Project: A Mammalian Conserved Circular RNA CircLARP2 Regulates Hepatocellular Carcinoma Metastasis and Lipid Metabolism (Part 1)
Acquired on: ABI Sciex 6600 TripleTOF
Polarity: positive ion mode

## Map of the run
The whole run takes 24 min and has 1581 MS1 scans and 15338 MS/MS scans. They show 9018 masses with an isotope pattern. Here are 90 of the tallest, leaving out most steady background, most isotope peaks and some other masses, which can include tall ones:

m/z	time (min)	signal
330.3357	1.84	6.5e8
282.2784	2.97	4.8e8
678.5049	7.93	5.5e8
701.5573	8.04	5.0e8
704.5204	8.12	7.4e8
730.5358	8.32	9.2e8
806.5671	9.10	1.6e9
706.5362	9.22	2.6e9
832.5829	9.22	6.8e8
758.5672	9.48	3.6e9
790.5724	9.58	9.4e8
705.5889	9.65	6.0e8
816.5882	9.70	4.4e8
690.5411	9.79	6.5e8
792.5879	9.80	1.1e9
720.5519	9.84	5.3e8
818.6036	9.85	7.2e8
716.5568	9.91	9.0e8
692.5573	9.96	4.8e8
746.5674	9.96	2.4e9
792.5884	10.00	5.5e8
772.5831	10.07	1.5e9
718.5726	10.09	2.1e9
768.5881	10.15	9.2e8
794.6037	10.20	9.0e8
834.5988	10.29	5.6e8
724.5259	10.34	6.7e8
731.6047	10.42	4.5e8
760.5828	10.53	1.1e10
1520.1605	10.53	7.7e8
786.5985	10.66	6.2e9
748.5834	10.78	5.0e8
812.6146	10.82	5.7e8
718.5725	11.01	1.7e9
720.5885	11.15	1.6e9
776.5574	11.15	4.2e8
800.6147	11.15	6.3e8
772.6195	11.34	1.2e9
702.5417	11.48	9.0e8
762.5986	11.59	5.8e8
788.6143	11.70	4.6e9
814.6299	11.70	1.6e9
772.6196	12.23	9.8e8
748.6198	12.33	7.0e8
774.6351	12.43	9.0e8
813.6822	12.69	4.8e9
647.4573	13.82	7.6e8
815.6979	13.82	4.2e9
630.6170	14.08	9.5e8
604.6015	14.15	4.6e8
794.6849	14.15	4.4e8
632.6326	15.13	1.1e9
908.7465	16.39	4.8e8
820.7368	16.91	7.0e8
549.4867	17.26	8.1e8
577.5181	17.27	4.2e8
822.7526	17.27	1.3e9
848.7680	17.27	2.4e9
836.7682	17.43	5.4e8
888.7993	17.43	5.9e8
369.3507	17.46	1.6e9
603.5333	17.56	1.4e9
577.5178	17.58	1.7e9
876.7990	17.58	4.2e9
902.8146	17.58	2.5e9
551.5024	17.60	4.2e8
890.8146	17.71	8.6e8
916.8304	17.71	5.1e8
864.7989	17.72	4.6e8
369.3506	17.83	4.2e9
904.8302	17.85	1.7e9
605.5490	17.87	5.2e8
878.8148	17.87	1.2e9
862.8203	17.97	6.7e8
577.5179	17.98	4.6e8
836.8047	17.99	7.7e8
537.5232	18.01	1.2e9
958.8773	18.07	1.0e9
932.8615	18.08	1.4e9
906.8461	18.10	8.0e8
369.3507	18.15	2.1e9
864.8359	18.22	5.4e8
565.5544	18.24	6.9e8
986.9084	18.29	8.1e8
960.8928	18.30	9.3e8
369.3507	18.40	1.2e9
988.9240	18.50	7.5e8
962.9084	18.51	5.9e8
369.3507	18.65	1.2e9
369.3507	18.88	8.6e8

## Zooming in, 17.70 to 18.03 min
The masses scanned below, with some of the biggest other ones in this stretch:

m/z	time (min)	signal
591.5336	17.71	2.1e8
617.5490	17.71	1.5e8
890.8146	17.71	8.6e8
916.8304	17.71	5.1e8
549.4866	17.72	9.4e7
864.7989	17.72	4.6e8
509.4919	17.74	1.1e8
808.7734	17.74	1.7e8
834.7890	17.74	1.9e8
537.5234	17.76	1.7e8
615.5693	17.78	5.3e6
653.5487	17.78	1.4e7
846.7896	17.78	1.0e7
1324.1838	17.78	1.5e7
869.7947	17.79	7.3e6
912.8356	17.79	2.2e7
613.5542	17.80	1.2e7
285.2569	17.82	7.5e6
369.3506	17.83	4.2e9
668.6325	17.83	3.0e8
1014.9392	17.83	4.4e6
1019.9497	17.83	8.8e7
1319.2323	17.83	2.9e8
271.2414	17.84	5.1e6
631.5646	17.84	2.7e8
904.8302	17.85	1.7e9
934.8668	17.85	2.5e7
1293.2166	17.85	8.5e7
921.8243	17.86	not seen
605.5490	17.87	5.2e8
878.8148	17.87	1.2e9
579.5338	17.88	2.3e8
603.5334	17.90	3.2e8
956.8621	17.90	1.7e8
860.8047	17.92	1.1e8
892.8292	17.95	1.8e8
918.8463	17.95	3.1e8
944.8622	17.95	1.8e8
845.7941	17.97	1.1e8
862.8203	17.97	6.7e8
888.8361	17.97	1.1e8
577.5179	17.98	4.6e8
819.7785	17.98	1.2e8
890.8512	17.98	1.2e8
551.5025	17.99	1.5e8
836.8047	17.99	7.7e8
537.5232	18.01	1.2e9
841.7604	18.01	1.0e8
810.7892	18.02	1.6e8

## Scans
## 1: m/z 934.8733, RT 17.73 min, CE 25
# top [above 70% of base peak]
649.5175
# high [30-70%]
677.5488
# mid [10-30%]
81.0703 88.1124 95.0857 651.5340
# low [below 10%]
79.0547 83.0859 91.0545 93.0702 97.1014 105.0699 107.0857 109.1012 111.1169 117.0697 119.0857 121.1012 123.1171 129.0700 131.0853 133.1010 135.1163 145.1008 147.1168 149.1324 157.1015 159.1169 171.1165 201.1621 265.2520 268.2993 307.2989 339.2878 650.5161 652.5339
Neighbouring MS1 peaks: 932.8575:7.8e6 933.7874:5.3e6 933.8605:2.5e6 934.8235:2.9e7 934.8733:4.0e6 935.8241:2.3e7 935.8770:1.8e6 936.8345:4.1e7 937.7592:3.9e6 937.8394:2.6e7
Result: Small ions: 131.0853 C10H11+, 121.1012 C9H13+, 109.1012 C8H13+, 97.1014 C7H13+, 95.0857 C7H11+, 93.0702 C7H9+, 91.0545 C7H7+, 88.1124 C5H14N+, 83.0859 C6H11+, 81.0703 C6H9+, 79.0547 C6H7+. Formula: undetermined. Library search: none. The spectrum may be mixed.

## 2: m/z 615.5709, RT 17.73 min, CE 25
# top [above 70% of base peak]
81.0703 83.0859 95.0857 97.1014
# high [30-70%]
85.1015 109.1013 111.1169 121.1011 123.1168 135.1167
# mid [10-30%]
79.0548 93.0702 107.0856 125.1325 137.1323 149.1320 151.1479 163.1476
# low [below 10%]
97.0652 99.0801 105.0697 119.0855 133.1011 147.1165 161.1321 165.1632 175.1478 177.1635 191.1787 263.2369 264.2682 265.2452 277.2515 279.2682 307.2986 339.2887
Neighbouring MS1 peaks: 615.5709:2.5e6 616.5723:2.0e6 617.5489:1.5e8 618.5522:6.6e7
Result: Ion formula probably C41H75O3+.
Peak formulas, by exact mass: 79.0548: C6H7+ | 81.0703: C6H9+ | 83.0859: C6H11+ | 85.1015: C6H13+ | 93.0702: C7H9+ | 95.0857: C7H11+ | 97.0652: C6H9O+ | 97.1014: C7H13+ | 99.0801: C6H11O+ | 105.0697: C8H9+ | 107.0856: C8H11+ | 109.1013: C8H13+ | 111.1169: C8H15+ | 119.0855: C9H11+ | 121.1011: C9H13+ | 123.1168: C9H15+ | 125.1325: C9H17+ | 133.1011: C10H13+ | 135.1167: C10H15+ | 137.1323: C10H17+ | 147.1165: C11H15+ | 149.1320: C11H17+ | 151.1479: C11H19+ | 161.1321: C12H17+ | 163.1476: C12H19+ | 165.1632: C12H21+ | 175.1478: C13H19+ | 177.1635: C13H21+ | 191.1787: C14H23+ | 263.2369: C18H31O+ | 279.2682: C19H35O+ | 339.2887: C21H39O3+

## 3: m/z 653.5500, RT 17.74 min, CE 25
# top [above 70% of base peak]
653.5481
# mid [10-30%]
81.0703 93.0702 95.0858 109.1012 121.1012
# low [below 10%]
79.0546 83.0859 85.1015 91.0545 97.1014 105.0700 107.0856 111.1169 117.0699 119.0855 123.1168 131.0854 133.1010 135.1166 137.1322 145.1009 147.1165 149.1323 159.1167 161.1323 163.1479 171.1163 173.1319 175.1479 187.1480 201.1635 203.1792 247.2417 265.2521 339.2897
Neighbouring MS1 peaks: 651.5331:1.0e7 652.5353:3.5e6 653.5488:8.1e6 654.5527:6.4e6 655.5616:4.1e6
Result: Ion C43H73O4+, likely [M+H-H2O]+ of C43H74O5; structure open. Likely class: Glycerolipids.
Peak formulas, by exact mass: 79.0546: C6H7+ | 81.0703: C6H9+ | 83.0859: C6H11+ | 85.1015: C6H13+ | 91.0545: C7H7+ | 93.0702: C7H9+ | 95.0858: C7H11+ | 97.1014: C7H13+ | 105.0700: C8H9+ | 107.0856: C8H11+ | 109.1012: C8H13+ | 111.1169: C8H15+ | 117.0699: C9H9+ | 119.0855: C9H11+ | 121.1012: C9H13+ | 123.1168: C9H15+ | 131.0854: C10H11+ | 133.1010: C10H13+ | 135.1166: C10H15+ | 137.1322: C10H17+ | 145.1009: C11H13+ | 147.1165: C11H15+ | 149.1323: C11H17+ | 159.1167: C12H15+ | 161.1323: C12H17+ | 163.1479: C12H19+ | 171.1163: C13H15+ | 173.1319: C13H17+ | 175.1479: C13H19+ | 187.1480: C14H19+ | 201.1635: C15H21+ | 203.1792: C15H23+ | 247.2417: C18H31+ | 265.2521: C18H33O+ | 339.2897: C21H39O3+ | 653.5481: C43H73O4+ (precursor)

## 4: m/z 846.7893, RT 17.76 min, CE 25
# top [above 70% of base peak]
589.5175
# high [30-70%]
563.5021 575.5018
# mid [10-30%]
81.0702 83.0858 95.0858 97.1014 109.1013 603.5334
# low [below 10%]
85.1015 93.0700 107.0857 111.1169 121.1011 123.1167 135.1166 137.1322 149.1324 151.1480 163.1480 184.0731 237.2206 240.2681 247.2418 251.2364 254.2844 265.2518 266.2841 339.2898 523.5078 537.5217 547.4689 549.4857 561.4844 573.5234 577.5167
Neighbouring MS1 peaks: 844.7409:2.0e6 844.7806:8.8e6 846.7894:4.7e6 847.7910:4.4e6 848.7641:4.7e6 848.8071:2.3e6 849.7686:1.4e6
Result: Ion formula C54H104NO5+; adduct and structure open. Likely class: Glycerolipids.
Peak formulas, by exact mass: 81.0702: C6H9+ | 83.0858: C6H11+ | 85.1015: C6H13+ | 95.0858: C7H11+ | 97.1014: C7H13+ | 109.1013: C8H13+ | 111.1169: C8H15+ | 121.1011: C9H13+ | 123.1167: C9H15+ | 135.1166: C10H15+ | 149.1324: C11H17+ | 240.2681: C16H34N+ | 251.2364: C17H31O+ | 563.5021: C36H67O4+ | 603.5334: C39H71O4+

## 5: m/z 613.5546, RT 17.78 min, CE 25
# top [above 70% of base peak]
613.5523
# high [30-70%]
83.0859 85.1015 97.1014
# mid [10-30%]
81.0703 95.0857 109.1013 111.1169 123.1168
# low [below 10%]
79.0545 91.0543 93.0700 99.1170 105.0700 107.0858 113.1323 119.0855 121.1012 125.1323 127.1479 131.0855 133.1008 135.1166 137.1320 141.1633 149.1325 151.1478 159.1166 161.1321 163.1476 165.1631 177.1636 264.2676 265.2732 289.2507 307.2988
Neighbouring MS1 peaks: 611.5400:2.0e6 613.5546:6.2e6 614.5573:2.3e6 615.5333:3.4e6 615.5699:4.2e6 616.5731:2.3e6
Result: Ranked ion formulas (unconfirmed): C41H73O3+ 0.89. If right, neutral C41H72O3, [M+H]+. Assuming C41H73O3+: fragments: 177.1636 C13H21+, 163.1476 C12H19+, 151.1478 C11H19+, 149.1325 C11H17+, 141.1633 C10H21+, 137.1320 C10H17+, 135.1166 C10H15+, 133.1008 C10H13+, 127.1479 C9H19+, 125.1323 C9H17+, 123.1168 C9H15+, 121.1012 C9H13+, 119.0855 C9H11+, 113.1323 C8H17+, 111.1169 C8H15+, 109.1013 C8H13+, 107.0858 C8H11+, 99.1170 C7H15+, 97.1014 C7H13+, 95.0857 C7H11+, 93.0700 C7H9+, 91.0543 C7H7+, 85.1015 C6H13+, 83.0859 C6H11+, 81.0703 C6H9+, 79.0545 C6H7+. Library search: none.

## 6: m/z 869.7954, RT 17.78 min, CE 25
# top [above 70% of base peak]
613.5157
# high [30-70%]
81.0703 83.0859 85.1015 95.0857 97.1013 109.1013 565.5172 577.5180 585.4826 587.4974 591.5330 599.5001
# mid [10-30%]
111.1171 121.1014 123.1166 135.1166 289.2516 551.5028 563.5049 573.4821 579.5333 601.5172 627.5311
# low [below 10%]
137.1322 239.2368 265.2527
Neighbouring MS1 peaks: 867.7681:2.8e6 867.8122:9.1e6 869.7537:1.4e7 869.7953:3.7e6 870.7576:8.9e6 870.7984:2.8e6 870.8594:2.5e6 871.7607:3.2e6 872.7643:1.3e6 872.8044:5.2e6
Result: Small ions: 137.1322 C10H17+, 135.1166 C10H15+, 123.1166 C9H15+, 121.1014 C9H13+, 111.1171 C8H15+, 109.1013 C8H13+, 97.1013 C7H13+, 95.0857 C7H11+, 85.1015 C6H13+, 83.0859 C6H11+, 81.0703 C6H9+. Formula: undetermined. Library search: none. The spectrum may be mixed.

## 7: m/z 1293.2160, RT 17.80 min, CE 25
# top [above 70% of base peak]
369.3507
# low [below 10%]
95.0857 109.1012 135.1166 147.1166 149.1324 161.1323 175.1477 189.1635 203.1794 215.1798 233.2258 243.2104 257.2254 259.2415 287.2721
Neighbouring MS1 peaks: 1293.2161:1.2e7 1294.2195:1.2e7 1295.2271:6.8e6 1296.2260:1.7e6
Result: Small ions: 161.1323 C12H17+, 147.1166 C11H15+, 135.1166 C10H15+. Formula: undetermined. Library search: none.

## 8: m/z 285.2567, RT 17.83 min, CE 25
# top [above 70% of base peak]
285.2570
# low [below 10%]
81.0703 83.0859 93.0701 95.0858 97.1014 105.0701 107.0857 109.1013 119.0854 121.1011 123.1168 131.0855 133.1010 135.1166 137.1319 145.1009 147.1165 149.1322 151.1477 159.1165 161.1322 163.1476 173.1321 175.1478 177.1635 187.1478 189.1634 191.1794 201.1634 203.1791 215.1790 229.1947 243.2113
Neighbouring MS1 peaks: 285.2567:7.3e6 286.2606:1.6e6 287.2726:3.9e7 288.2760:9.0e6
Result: Tentatively pregnanediol, CC(O)C1CCC2C3CCC4CC(O)CCC4(C)C3CCC12C (C21H36O2, [M+H-2H2O]+).
Peak formulas, by exact mass: 81.0703: C6H9+ | 83.0859: C6H11+ | 93.0701: C7H9+ | 95.0858: C7H11+ | 97.1014: C7H13+ | 105.0701: C8H9+ | 107.0857: C8H11+ | 109.1013: C8H13+ | 119.0854: C9H11+ | 121.1011: C9H13+ | 123.1168: C9H15+ | 131.0855: C10H11+ | 133.1010: C10H13+ | 135.1166: C10H15+ | 137.1319: C10H17+ | 145.1009: C11H13+ | 147.1165: C11H15+ | 149.1322: C11H17+ | 151.1477: C11H19+ | 159.1165: C12H15+ | 161.1322: C12H17+ | 163.1476: C12H19+ | 173.1321: C13H17+ | 175.1478: C13H19+ | 177.1635: C13H21+ | 187.1478: C14H19+ (loss of C7H14) | 189.1634: C14H21+ (loss of C7H12) | 191.1794: C14H23+ (loss of C7H10) | 201.1634: C15H21+ (loss of C6H12) | 203.1791: C15H23+ (loss of C6H10) | 215.1790: C16H23+ (loss of C5H10) | 229.1947: C17H25+ (loss of C4H8) | 243.2113: C18H27+ (loss of C3H6) | 285.2570: C21H33+ (precursor)
Ranked candidates for C21H36O2 [M+H-2H2O]+: pregnanediol, CC(O)C1CCC2C3CCC4CC(O)CCC4(C)C3CCC12C (0.52) | something else (0.48)

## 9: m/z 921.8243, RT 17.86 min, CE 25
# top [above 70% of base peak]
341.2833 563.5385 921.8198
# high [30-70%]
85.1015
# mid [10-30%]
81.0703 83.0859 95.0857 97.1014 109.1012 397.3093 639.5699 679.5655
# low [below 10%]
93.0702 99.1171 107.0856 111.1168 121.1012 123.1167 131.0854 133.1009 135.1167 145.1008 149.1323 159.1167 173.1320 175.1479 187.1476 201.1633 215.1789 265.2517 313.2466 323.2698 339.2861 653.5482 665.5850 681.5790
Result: Small ions: 159.1167 C12H15+, 149.1323 C11H17+, 145.1008 C11H13+, 135.1167 C10H15+, 133.1009 C10H13+, 131.0854 C10H11+, 123.1167 C9H15+, 121.1012 C9H13+, 111.1168 C8H15+, 109.1012 C8H13+, 107.0856 C8H11+, 99.1171 C7H15+, 97.1014 C7H13+, 95.0857 C7H11+, 93.0702 C7H9+, 85.1015 C6H13+, 83.0859 C6H11+, 81.0703 C6H9+. Formula: undetermined. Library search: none.

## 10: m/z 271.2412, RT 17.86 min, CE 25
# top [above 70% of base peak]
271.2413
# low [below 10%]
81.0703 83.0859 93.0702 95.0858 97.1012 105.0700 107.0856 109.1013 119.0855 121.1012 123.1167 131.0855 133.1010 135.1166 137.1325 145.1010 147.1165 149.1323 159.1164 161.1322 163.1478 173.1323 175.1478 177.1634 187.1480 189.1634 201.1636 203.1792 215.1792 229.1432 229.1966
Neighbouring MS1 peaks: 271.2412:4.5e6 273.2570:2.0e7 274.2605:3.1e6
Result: Ion formula C20H31+; adduct and structure open.
Peak formulas, by exact mass: 81.0703: C6H9+ | 83.0859: C6H11+ | 93.0702: C7H9+ | 95.0858: C7H11+ | 97.1012: C7H13+ | 105.0700: C8H9+ | 107.0856: C8H11+ | 109.1013: C8H13+ | 119.0855: C9H11+ | 121.1012: C9H13+ | 123.1167: C9H15+ | 131.0855: C10H11+ | 133.1010: C10H13+ | 135.1166: C10H15+ | 137.1325: C10H17+ | 145.1010: C11H13+ | 147.1165: C11H15+ | 149.1323: C11H17+ | 159.1164: C12H15+ | 161.1322: C12H17+ | 163.1478: C12H19+ | 173.1323: C13H17+ (loss of C7H14) | 175.1478: C13H19+ (loss of C7H12) | 177.1634: C13H21+ (loss of C7H10) | 187.1480: C14H19+ (loss of C6H12) | 189.1634: C14H21+ (loss of C6H10) | 201.1636: C15H21+ (loss of C5H10) | 203.1792: C15H23+ (loss of C5H8) | 215.1792: C16H23+ (loss of C4H8) | 271.2413: C20H31+ (precursor)

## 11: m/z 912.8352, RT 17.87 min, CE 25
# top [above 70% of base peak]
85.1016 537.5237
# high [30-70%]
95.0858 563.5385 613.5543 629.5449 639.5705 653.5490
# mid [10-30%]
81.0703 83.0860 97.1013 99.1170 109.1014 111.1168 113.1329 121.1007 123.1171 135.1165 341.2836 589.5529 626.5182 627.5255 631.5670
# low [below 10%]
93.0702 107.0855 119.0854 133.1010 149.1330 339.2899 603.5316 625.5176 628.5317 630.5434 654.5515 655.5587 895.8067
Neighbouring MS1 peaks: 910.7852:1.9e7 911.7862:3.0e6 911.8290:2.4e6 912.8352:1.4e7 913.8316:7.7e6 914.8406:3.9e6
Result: Ion C59H110NO5+, likely [M+NH4]+ of C59H106O5; structure open. Likely class: Glycerolipids.
Peak formulas, by exact mass: 81.0703: C6H9+ | 83.0860: C6H11+ | 85.1016: C6H13+ | 93.0702: C7H9+ | 95.0858: C7H11+ | 97.1013: C7H13+ | 99.1170: C7H15+ | 107.0855: C8H11+ | 109.1014: C8H13+ | 111.1168: C8H15+ | 113.1329: C8H17+ | 119.0854: C9H11+ | 121.1007: C9H13+ | 123.1171: C9H15+ | 133.1010: C10H13+ | 135.1165: C10H15+ | 149.1330: C11H17+ | 339.2899: C21H39O3+ | 341.2836: C24H37O+ | 537.5237: C35H69O3+ | 563.5385: C37H71O3+ | 613.5543: C41H73O3+ | 631.5670: C41H75O4+ | 639.5705: C43H75O3+

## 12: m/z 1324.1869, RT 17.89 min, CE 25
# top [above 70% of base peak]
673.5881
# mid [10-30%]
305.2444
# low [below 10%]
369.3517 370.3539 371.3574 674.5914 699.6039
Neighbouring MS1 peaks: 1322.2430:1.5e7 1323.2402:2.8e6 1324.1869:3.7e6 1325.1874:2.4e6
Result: Ion formula probably C90H156NaO4+. Another ion of the same compound would help confirm this. Some main peaks are unassigned, so the spectrum may be mixed.

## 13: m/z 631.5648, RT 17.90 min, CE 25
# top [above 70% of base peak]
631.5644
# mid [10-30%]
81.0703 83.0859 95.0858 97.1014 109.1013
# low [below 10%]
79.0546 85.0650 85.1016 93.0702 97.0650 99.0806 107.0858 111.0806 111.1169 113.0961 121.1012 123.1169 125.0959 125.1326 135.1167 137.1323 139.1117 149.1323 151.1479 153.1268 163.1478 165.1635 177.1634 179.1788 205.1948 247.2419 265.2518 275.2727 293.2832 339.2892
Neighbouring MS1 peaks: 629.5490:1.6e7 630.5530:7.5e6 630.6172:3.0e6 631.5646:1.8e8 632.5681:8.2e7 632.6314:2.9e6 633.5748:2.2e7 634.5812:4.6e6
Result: Ion formula C41H75O4+; adduct and structure open. Likely class: Glycerolipids.
Peak formulas, by exact mass: 79.0546: C6H7+ | 81.0703: C6H9+ | 83.0859: C6H11+ | 85.0650: C5H9O+ | 85.1016: C6H13+ | 93.0702: C7H9+ | 95.0858: C7H11+ | 97.0650: C6H9O+ | 97.1014: C7H13+ | 99.0806: C6H11O+ | 107.0858: C8H11+ | 109.1013: C8H13+ | 111.0806: C7H11O+ | 111.1169: C8H15+ | 113.0961: C7H13O+ | 121.1012: C9H13+ | 123.1169: C9H15+ | 125.0959: C8H13O+ | 125.1326: C9H17+ | 135.1167: C10H15+ | 137.1323: C10H17+ | 139.1117: C9H15O+ | 149.1323: C11H17+ | 151.1479: C11H19+ | 153.1268: C10H17O+ | 163.1478: C12H19+ | 165.1635: C12H21+ | 177.1634: C13H21+ | 179.1788: C13H23+ | 205.1948: C15H25+ | 247.2419: C18H31+ | 275.2727: C20H35+ | 293.2832: C20H37O+ | 339.2892: C21H39O3+ | 631.5644: C41H75O4+ (precursor)

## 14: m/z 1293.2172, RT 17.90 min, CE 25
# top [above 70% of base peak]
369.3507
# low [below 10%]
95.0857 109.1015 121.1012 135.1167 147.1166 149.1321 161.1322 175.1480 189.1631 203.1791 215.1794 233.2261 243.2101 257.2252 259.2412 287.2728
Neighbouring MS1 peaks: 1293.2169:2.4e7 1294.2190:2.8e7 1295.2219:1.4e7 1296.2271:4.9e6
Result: Small ions: 161.1322 C12H17+, 147.1166 C11H15+, 135.1167 C10H15+. Formula: undetermined. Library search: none.

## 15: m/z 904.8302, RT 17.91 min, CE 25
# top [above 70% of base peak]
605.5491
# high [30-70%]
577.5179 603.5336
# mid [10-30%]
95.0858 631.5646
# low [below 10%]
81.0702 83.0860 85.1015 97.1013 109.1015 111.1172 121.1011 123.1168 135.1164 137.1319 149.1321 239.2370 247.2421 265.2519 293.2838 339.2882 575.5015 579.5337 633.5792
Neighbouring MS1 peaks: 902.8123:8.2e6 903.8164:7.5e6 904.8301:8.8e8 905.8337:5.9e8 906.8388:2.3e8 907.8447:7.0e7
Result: Level 3: TG 54:2 | C57H106O6 | [M+NH4]+.
Peak formulas, by exact mass: 81.0702: C6H9+ | 83.0860: C6H11+ | 95.0858: C7H11+ | 97.1013: C7H13+ | 109.1015: C8H13+ | 111.1172: C8H15+ | 121.1011: C9H13+ | 123.1168: C9H15+ | 135.1164: C10H15+ | 265.2519: C18H33O+ | 577.5179: C37H69O4+ | 603.5336: C39H71O4+ | 605.5491: C39H73O4+ | 631.5646: C41H75O4+

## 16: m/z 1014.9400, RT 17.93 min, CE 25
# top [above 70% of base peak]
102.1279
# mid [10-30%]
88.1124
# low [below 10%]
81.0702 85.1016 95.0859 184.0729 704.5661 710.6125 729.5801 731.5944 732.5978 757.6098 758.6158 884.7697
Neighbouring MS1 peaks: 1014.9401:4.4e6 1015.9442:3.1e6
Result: Ion formula C65H124NO6+; adduct and structure open. Likely class: Glycerolipids.

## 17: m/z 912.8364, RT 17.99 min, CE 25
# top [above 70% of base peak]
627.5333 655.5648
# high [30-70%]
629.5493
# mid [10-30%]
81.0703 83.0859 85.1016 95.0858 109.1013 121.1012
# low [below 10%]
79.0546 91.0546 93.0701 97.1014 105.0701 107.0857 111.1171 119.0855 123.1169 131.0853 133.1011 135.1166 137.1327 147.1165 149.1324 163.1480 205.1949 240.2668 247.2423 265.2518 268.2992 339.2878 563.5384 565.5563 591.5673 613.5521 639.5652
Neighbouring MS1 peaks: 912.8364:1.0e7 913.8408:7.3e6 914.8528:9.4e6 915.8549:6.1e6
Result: Ion formula probably C59H110NO5+.
Peak formulas, by exact mass: 79.0546: C6H7+ | 81.0703: C6H9+ | 83.0859: C6H11+ | 85.1016: C6H13+ | 93.0701: C7H9+ | 95.0858: C7H11+ | 97.1014: C7H13+ | 107.0857: C8H11+ | 109.1013: C8H13+ | 111.1171: C8H15+ | 121.1012: C9H13+ | 123.1169: C9H15+ | 135.1166: C10H15+ | 149.1324: C11H17+ | 268.2992: C18H38N+ | 563.5384: C37H71O3+ | 565.5563: C37H73O3+ | 627.5333: C41H71O4+ | 629.5493: C41H73O4+ | 655.5648: C43H75O4+

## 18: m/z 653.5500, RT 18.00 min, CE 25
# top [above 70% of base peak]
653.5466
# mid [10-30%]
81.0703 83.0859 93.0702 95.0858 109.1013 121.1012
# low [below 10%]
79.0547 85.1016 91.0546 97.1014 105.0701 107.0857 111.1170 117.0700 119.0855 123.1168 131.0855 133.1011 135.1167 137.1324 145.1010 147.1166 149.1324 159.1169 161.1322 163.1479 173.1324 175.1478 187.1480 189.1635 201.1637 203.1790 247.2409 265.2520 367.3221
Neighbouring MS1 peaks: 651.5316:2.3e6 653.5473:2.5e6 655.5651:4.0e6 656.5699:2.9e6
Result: Small ions: 173.1324 C13H17+, 163.1479 C12H19+, 161.1322 C12H17+, 159.1169 C12H15+, 149.1324 C11H17+, 147.1166 C11H15+, 145.1010 C11H13+, 137.1324 C10H17+, 135.1167 C10H15+, 133.1011 C10H13+, 131.0855 C10H11+, 123.1168 C9H15+, 121.1012 C9H13+, 119.0855 C9H11+, 117.0700 C9H9+, 111.1170 C8H15+, 109.1013 C8H13+, 107.0857 C8H11+, 105.0701 C8H9+, 97.1014 C7H13+, 95.0858 C7H11+, 93.0702 C7H9+, 91.0546 C7H7+, 85.1016 C6H13+, 83.0859 C6H11+, 81.0703 C6H9+, 79.0547 C6H7+. Often a marker: 91.0546 (benzyl or tropylium); isomers are possible. Formula: undetermined. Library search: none.

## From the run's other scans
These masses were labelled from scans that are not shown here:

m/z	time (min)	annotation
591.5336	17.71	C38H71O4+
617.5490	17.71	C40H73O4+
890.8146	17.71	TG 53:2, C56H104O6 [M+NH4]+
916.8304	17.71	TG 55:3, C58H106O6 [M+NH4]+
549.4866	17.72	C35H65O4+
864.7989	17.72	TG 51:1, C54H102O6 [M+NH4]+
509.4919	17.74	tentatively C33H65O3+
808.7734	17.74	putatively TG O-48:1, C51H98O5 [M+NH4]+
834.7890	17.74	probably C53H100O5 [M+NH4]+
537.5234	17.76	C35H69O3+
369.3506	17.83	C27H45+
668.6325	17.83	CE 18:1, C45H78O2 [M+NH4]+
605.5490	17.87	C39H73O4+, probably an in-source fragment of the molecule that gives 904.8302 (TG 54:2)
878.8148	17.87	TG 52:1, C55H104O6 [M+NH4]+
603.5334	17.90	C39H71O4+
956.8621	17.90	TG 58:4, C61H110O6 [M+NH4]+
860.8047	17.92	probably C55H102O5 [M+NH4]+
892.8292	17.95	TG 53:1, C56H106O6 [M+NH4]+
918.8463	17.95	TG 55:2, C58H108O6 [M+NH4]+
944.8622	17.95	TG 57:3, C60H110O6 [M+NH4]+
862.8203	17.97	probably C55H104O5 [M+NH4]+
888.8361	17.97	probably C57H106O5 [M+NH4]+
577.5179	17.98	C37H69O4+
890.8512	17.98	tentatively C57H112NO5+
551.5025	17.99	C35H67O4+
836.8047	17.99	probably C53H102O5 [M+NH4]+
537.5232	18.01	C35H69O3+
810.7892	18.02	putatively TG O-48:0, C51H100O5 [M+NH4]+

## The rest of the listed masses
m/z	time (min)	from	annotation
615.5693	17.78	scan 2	tentatively C41H75O3+
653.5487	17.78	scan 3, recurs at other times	probably C43H74O5 [M+H-H2O]+ (perhaps background, or a peak's tail)
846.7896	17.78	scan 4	C54H104NO5+
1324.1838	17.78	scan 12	tentatively C90H156NaO4+ (the spectrum may be mixed)
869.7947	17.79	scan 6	unassigned
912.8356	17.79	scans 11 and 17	probably C59H106O5 [M+NH4]+
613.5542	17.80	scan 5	unassigned
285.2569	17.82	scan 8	tentatively pregnanediol, C21H36O2 [M+H-2H2O]+
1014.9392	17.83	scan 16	C65H124NO6+
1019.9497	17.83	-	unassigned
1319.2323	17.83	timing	probably [2M+NH4]+ of the molecule that gives 668.6325 (CE 18:1)
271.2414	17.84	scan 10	C20H31+
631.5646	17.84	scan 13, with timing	C41H75O4+, probably an in-source fragment of the molecule that gives 904.8302 (TG 54:2)
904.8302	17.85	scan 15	TG 54:2, C57H106O6 [M+NH4]+
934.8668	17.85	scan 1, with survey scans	probably an isotope peak of 930.8460
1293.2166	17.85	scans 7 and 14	unassigned
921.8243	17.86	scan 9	unassigned
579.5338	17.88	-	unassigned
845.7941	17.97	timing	probably [M+H]+ of the molecule that gives 862.8203 (C55H104O5)
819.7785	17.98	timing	probably [M+H]+ of the molecule that gives 836.8047 (C53H102O5)
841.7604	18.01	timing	probably [M+Na]+ of the molecule that gives 836.8047 (C53H102O5)

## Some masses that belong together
- At 17.83 min, 2 masses probably come from one molecule, CE 18:1 (C45H78O2): 668.6325 [M+NH4]+ and 1319.2323 [2M+NH4]+.
- At 17.85 min, 3 masses probably come from one molecule, TG 54:2 (C57H106O6): 904.8302 [M+NH4]+, 605.5490 fragment and 631.5646 fragment.
- At 17.97 min, 2 masses probably come from one molecule, C55H104O5: 862.8203 [M+NH4]+ and 845.7941 [M+H]+.
- At 17.99 min, 3 masses probably come from one molecule, C53H102O5: 836.8047 [M+NH4]+, 819.7785 [M+H]+ and 841.7604 [M+Na]+.